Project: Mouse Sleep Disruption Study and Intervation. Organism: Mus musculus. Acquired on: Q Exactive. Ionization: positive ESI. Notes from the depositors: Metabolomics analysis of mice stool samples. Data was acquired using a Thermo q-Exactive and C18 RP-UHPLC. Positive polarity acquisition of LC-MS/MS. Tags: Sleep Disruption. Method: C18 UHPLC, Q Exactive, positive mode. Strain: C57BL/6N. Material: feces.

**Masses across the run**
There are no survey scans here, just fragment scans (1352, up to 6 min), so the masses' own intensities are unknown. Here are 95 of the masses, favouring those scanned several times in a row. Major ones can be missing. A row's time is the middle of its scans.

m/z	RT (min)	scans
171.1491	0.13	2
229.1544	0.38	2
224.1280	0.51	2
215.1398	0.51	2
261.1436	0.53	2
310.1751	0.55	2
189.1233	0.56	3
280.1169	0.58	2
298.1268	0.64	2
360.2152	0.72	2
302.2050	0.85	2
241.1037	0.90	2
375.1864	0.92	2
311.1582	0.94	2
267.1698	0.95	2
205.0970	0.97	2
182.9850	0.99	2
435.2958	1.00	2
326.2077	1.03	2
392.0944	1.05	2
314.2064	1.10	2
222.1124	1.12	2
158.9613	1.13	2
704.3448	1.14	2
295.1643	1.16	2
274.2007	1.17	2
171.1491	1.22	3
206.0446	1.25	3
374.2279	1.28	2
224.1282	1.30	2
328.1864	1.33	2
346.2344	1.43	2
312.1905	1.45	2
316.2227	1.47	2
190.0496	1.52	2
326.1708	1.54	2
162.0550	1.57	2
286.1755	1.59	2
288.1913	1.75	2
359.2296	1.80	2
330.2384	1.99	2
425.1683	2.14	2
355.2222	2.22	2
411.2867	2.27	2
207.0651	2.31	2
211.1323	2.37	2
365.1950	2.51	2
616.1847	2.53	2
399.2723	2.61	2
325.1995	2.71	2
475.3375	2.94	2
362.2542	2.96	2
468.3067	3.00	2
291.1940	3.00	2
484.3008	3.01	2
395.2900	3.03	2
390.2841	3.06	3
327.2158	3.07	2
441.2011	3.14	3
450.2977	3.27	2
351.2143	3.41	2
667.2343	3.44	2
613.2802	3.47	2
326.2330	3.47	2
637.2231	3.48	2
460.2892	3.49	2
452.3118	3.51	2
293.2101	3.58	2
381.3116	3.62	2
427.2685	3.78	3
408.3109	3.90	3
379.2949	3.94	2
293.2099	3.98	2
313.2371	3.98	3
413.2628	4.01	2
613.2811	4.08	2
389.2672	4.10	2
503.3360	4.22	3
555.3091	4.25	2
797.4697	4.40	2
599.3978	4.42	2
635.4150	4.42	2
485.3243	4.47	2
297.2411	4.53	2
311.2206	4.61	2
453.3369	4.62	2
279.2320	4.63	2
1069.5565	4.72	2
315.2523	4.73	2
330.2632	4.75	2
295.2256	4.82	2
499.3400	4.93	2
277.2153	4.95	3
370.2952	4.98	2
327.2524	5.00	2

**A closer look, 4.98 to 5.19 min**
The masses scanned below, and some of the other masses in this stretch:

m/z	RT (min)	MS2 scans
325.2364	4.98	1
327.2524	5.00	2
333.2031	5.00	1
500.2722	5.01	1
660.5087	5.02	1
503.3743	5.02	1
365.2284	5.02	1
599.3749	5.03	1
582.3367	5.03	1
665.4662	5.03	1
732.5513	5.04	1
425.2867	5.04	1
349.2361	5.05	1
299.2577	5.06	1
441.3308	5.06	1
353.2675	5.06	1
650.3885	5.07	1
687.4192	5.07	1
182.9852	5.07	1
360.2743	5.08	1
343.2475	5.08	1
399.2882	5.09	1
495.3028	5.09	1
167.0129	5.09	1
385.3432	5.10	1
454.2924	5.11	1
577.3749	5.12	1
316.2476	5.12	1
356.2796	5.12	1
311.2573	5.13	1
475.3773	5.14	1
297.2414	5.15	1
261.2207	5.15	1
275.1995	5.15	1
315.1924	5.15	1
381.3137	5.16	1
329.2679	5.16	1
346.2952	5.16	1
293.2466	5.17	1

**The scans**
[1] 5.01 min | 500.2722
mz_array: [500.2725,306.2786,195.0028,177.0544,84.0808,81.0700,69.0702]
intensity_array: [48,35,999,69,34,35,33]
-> Tentative composition C23H44NNaO7P+. Estimated probability 0.66.
Annotated peaks: 500.2725 = precursor; 195.0028 = C3H9NaO6P+; 177.0544 = C10H9O3+

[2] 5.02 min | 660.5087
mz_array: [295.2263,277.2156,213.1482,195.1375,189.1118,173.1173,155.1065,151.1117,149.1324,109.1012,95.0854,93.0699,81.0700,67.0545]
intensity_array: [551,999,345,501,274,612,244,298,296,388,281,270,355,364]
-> Tentative formulas, best first: C40H71NO4P+ 0.10. By mass alone: 149.1324 C11H17+, 109.1012 C8H13+, 95.0854 C7H11+, 93.0699 C7H9+, 81.0700 C6H9+, 67.0545 C5H7+.

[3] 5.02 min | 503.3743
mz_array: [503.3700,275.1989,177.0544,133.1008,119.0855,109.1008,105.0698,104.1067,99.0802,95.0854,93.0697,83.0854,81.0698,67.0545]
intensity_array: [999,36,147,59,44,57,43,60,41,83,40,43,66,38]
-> Ion formula C31H51O5+; adduct and structure open. A better scan would help confirm this. Estimated probability 0.91.
Annotated peaks: 503.3700 = precursor; 275.1989 = C18H27O2+; 177.0544 = C10H9O3+; 133.1008 = C10H13+; 119.0855 = C9H11+; 109.1008 = C8H13+; 105.0698 = C8H9+; 99.0802 = C6H11O+; 95.0854 = C7H11+; 93.0697 = C7H9+; 83.0854 = C6H11+; 81.0698 = C6H9+; 67.0545 = C5H7+

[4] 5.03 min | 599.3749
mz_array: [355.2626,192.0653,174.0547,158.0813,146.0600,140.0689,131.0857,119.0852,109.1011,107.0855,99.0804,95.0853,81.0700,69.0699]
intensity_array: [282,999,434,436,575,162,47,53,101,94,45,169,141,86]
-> By mass alone: 158.0813 C7H12NO3+, 119.0852 C9H11+, 109.1011 C8H13+, 107.0855 C8H11+, 95.0853 C7H11+, 81.0700 C6H9+, 69.0699 C5H9+.

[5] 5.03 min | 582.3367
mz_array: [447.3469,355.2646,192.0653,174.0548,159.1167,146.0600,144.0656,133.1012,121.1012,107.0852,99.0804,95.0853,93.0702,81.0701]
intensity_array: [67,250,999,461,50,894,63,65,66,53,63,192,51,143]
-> Tentative formulas, best first: C29H48N3O9+ 0.08. By mass alone: 159.1167 C12H15+, 144.0656 C6H10NO3+, 133.1012 C10H13+, 121.1012 C9H13+, 107.0852 C8H11+, 95.0853 C7H11+, 93.0702 C7H9+, 81.0701 C6H9+.

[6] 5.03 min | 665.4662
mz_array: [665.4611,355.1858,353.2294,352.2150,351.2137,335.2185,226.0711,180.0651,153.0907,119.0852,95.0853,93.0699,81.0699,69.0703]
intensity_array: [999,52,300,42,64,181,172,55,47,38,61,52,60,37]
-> By mass alone: 119.0852 C9H11+, 95.0853 C7H11+, 93.0699 C7H9+, 81.0699 C6H9+, 69.0703 C5H9+.

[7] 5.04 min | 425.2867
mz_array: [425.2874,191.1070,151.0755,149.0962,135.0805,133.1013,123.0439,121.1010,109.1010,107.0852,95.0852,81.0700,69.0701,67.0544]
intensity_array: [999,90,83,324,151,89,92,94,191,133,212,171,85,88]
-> C22H42NaO6+; most likely C22H42O6 as [M+Na]+. No structure assigned. Another ion of the same compound would help confirm this. Estimated probability 0.71.
Annotated peaks: 425.2874 = precursor; 191.1070 = C12H15O2+; 151.0755 = C9H11O2+; 149.0962 = C10H13O+; 135.0805 = C9H11O+; 133.1013 = C10H13+; 123.0439 = C7H7O2+; 121.1010 = C9H13+; 109.1010 = C8H13+; 107.0852 = C8H11+; 95.0852 = C7H11+; 81.0700 = C6H9+; 69.0701 = C5H9+; 67.0544 = C5H7+

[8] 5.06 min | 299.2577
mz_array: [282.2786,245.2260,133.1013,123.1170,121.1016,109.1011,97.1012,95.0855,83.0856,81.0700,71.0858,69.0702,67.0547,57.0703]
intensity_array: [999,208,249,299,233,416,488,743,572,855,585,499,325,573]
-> C18H35O3+; most likely C18H34O3 as [M+H]+. No structure assigned. Estimated probability 0.83.
Chance of each structure for C18H34O3 [M+H]+: 9-Oxooctadecanoic acid, CCCCCCCCCC(=O)CCCCCCCC(=O)O (46%); 10-Oxooctadecanoic acid, CCCCCCCCC(=O)CCCCCCCCC(=O)O (5%); FA 18:1+1O, CCCCCCCCC1OC1CCCCCCCC(=O)O (4%); not listed (45%)
Annotated peaks: 245.2260 = C18H29+ (loss of 3 H2O); 133.1013 = C10H13+; 123.1170 = C9H15+ (loss of C9H20O3); 121.1016 = C9H13+; 109.1011 = C8H13+ (loss of C10H22O3); 97.1012 = C7H13+; 95.0855 = C7H11+; 83.0856 = C6H11+; 81.0700 = C6H9+; 71.0858 = C5H11+; 69.0702 = C5H9+; 67.0547 = C5H7+; 57.0703 = C4H9+

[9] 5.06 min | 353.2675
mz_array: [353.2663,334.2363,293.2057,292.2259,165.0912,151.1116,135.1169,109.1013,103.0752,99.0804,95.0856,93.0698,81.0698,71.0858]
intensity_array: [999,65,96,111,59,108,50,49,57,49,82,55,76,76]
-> C21H37O4+; most likely C21H36O4 as [M+H]+. No structure assigned. A better scan would help confirm this. Estimated probability 0.81.
Annotated peaks: 353.2663 = precursor; 165.0912 = C10H13O2+ (loss of C11H24O2); 151.1116 = C10H15O+; 135.1169 = C10H15+; 109.1013 = C8H13+; 103.0752 = C5H11O2+; 99.0804 = C6H11O+; 95.0856 = C7H11+; 93.0698 = C7H9+; 81.0698 = C6H9+; 71.0858 = C5H11+

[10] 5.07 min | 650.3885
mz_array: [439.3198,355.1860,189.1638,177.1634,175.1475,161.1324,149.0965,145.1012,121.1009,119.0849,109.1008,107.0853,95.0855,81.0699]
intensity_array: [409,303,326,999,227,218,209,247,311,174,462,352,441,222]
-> C35H56NO10+; most likely C35H52O10 as [M+NH4]+. No structure assigned. Estimated probability 0.87.
Annotated peaks: 439.3198 = C29H43O3+; 189.1638 = C14H21+; 177.1634 = C13H21+; 175.1475 = C13H19+; 161.1324 = C12H17+; 149.0965 = C10H13O+; 145.1012 = C11H13+; 121.1009 = C9H13+; 119.0849 = C9H11+; 109.1008 = C8H13+; 107.0853 = C8H11+; 95.0855 = C7H11+; 81.0699 = C6H9+

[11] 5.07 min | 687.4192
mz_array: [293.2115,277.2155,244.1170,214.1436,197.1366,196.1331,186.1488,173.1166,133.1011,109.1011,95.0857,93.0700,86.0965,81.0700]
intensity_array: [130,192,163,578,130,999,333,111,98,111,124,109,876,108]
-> C33H59N4O11+; most likely C33H55N3O11 as [M+NH4]+. No structure assigned. Estimated probability 0.88. Class: Peptidomimetics.
Chance of each structure for C33H55N3O11 [M+NH4]+: CC(C)C1OC(=O)C(C(C)C)N(C)C(=O)C(C(C)C)OC(=O)C(C(C)C(=O)O)N(C)C(=O)C(C(C)C)OC(=O)C(C(C)C)N(C)C1=O (in silico) (20%); CC(C)C1OC(=O)C(C(C)C)N(C)C(=O)C(C(C)C)OC(=O)C(C(C)C)N(C)C(=O)C(C(C)C(=O)O)OC(=O)C(C(C)C)N(C)C1=O (in silico) (3%); not listed (77%)
Annotated peaks: 293.2115 = C18H29O3+; 277.2155 = C18H29O2+; 244.1170 = C11H18NO5+; 214.1436 = C11H20NO3+; 196.1331 = C11H18NO2+; 186.1488 = C10H20NO2+; 173.1166 = C9H17O3+; 133.1011 = C10H13+; 109.1011 = C8H13+; 95.0857 = C7H11+; 93.0700 = C7H9+; 86.0965 = C5H12N+; 81.0700 = C6H9+

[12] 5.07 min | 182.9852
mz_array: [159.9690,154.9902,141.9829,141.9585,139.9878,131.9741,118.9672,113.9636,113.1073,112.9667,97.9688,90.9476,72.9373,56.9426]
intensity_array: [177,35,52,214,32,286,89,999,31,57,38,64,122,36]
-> Reads as inorganic or metal-containing ion. Estimated probability 0.80.

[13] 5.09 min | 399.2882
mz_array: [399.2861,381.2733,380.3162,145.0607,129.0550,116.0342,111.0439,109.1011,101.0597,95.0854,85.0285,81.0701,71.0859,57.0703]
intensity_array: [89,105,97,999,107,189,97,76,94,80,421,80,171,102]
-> By mass alone: 145.0607 C5H9N2O3+, 129.0550 C6H9O3+, 116.0342 C4H6NO3+, 109.1011 C8H13+, 95.0854 C7H11+, 85.0285 C4H5O2+, 81.0701 C6H9+, 71.0859 C5H11+, 57.0703 C4H9+.

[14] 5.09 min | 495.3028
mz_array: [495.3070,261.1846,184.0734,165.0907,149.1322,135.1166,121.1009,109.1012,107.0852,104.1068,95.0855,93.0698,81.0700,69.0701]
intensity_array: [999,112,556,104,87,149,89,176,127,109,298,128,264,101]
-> By mass alone: 149.1322 C11H17+, 135.1166 C10H15+, 121.1009 C9H13+, 109.1012 C8H13+, 107.0852 C8H11+, 104.1068 C5H14NO+, 95.0855 C7H11+, 93.0698 C7H9+, 81.0700 C6H9+, 69.0701 C5H9+. Often a marker: 104.1068 (choline); isomers are possible.

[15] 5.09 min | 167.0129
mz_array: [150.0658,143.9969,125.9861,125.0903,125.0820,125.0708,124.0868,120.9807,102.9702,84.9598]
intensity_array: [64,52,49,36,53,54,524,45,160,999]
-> Reads as calcium adduct ion (CaC5H7N2O2+). Estimated probability 0.89.

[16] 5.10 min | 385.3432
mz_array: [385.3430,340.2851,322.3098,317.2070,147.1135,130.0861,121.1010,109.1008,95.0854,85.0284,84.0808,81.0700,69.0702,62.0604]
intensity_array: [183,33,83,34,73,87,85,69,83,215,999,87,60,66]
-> C22H45N2O3+; most likely C22H44N2O3 as [M+H]+. No structure assigned. Estimated probability 0.89.
Chance of each structure for C22H44N2O3 [M+H]+: 2-amino-6-(hexadecanoylamino)hexanoic acid, CCCCCCCCCCCCCCCC(=O)NCCCCC(N)C(=O)O (18%); Lys-C16:0, CCCCCCCCCCCCCCCC(=O)NC(CCCCN)C(=O)O (12%); not listed (70%)
Annotated peaks: 385.3430 = precursor; 322.3098 = C21H40NO+ (loss of CH5NO2); 147.1135 = C6H15N2O2+; 130.0861 = C6H12NO2+; 121.1010 = C9H13+; 109.1008 = C8H13+; 95.0854 = C7H11+; 85.0284 = C4H5O2+; 84.0808 = C5H10N+; 81.0700 = C6H9+; 69.0702 = C5H9+; 62.0604 = C2H8NO+

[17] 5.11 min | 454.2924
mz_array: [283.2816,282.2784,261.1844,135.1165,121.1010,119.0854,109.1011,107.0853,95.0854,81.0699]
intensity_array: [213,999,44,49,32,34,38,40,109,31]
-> Likely the lipid LPE 16:0 (C21H44NO7P, [M+H]+). A better scan would help confirm this. Estimated probability 0.86.
Annotated peaks: 282.2784 = C18H36NO+ (loss of C3H9O6P); 135.1165 = C10H15+; 107.0853 = C8H11+; 95.0854 = C7H11+

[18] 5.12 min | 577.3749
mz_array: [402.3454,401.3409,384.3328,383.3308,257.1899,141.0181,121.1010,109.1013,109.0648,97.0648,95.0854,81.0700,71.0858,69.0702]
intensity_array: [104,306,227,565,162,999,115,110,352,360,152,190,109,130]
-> C33H53O8+; most likely C33H52O8 as [M+H]+. No structure assigned. Estimated probability 0.90. Class: Steroids and steroid derivatives.
Annotated peaks: 401.3409 = C27H45O2+ (loss of C6H8O6); 383.3308 = C27H43O+ (loss of C6H10O7); 257.1899 = C18H25O+; 141.0181 = C6H5O4+; 121.1010 = C9H13+; 109.1013 = C8H13+; 109.0648 = C7H9O+; 97.0648 = C6H9O+; 95.0854 = C7H11+; 81.0700 = C6H9+; 71.0858 = C5H11+; 69.0702 = C5H9+

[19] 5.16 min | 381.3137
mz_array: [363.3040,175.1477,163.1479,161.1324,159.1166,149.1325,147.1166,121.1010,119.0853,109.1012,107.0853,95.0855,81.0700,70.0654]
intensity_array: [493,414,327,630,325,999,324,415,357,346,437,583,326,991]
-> Precursor loses H2O to 363.3040. By mass alone: 163.1479 C12H19+, 161.1324 C12H17+, 159.1166 C12H15+, 149.1325 C11H17+, 147.1166 C11H15+, 121.1010 C9H13+, 119.0853 C9H11+, 109.1012 C8H13+, 107.0853 C8H11+, 95.0855 C7H11+, 81.0700 C6H9+, 70.0654 C4H8N+. Often a marker: 70.0654 (proline immonium); isomers are possible.

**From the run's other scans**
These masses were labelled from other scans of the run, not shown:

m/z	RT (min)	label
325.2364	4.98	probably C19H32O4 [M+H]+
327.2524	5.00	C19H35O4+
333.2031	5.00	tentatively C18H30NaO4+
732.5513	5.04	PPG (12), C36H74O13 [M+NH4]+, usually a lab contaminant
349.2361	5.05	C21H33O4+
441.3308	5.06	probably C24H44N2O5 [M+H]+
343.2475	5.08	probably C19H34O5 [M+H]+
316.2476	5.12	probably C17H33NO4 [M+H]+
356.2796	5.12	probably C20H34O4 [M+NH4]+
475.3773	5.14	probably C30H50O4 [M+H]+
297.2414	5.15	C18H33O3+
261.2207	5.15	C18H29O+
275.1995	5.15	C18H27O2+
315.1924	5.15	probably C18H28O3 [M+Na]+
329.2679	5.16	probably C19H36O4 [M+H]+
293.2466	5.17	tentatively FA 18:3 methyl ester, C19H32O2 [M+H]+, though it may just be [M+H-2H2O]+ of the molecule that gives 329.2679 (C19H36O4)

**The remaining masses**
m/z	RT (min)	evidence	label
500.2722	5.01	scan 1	tentatively C23H44NNaO7P+
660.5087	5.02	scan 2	not assigned
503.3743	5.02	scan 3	probably C31H51O5+
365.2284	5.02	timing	probably [M+Na]+ of the molecule that gives 343.2475 (C19H34O5)
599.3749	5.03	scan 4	not assigned
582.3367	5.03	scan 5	not assigned
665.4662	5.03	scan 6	not assigned
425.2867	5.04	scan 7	probably C22H42O6 [M+Na]+
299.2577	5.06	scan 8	probably C18H34O3 [M+H]+
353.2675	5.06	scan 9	probably C21H36O4 [M+H]+
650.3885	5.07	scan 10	probably C35H52O10 [M+NH4]+
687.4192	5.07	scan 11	probably C33H55N3O11 [M+NH4]+
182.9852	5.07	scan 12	probably an inorganic or metal-containing ion
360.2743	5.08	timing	probably [M+NH4]+ of the molecule that gives 343.2475 (C19H34O5)
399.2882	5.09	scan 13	not assigned
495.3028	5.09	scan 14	not assigned
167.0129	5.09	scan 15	probably a calcium adduct ion
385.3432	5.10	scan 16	probably C22H44N2O3 [M+H]+
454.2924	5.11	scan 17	likely LPE 16:0, C21H44NO7P [M+H]+
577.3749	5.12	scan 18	probably C33H52O8 [M+H]+
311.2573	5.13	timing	probably [M+H-H2O]+ of the molecule that gives 329.2679 (C19H36O4)
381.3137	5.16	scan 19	not assigned
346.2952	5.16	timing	probably [M+NH4]+ of the molecule that gives 329.2679 (C19H36O4)

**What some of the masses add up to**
- At 5.08 min, 3 masses probably come from one molecule, C19H34O5: 343.2475 [M+H]+, 365.2284 [M+Na]+ and 360.2743 [M+NH4]+.
- At 5.16 min, 3 masses probably come from one molecule, C19H36O4: 329.2679 [M+H]+, 346.2952 [M+NH4]+ and 311.2573 [M+H-H2O]+.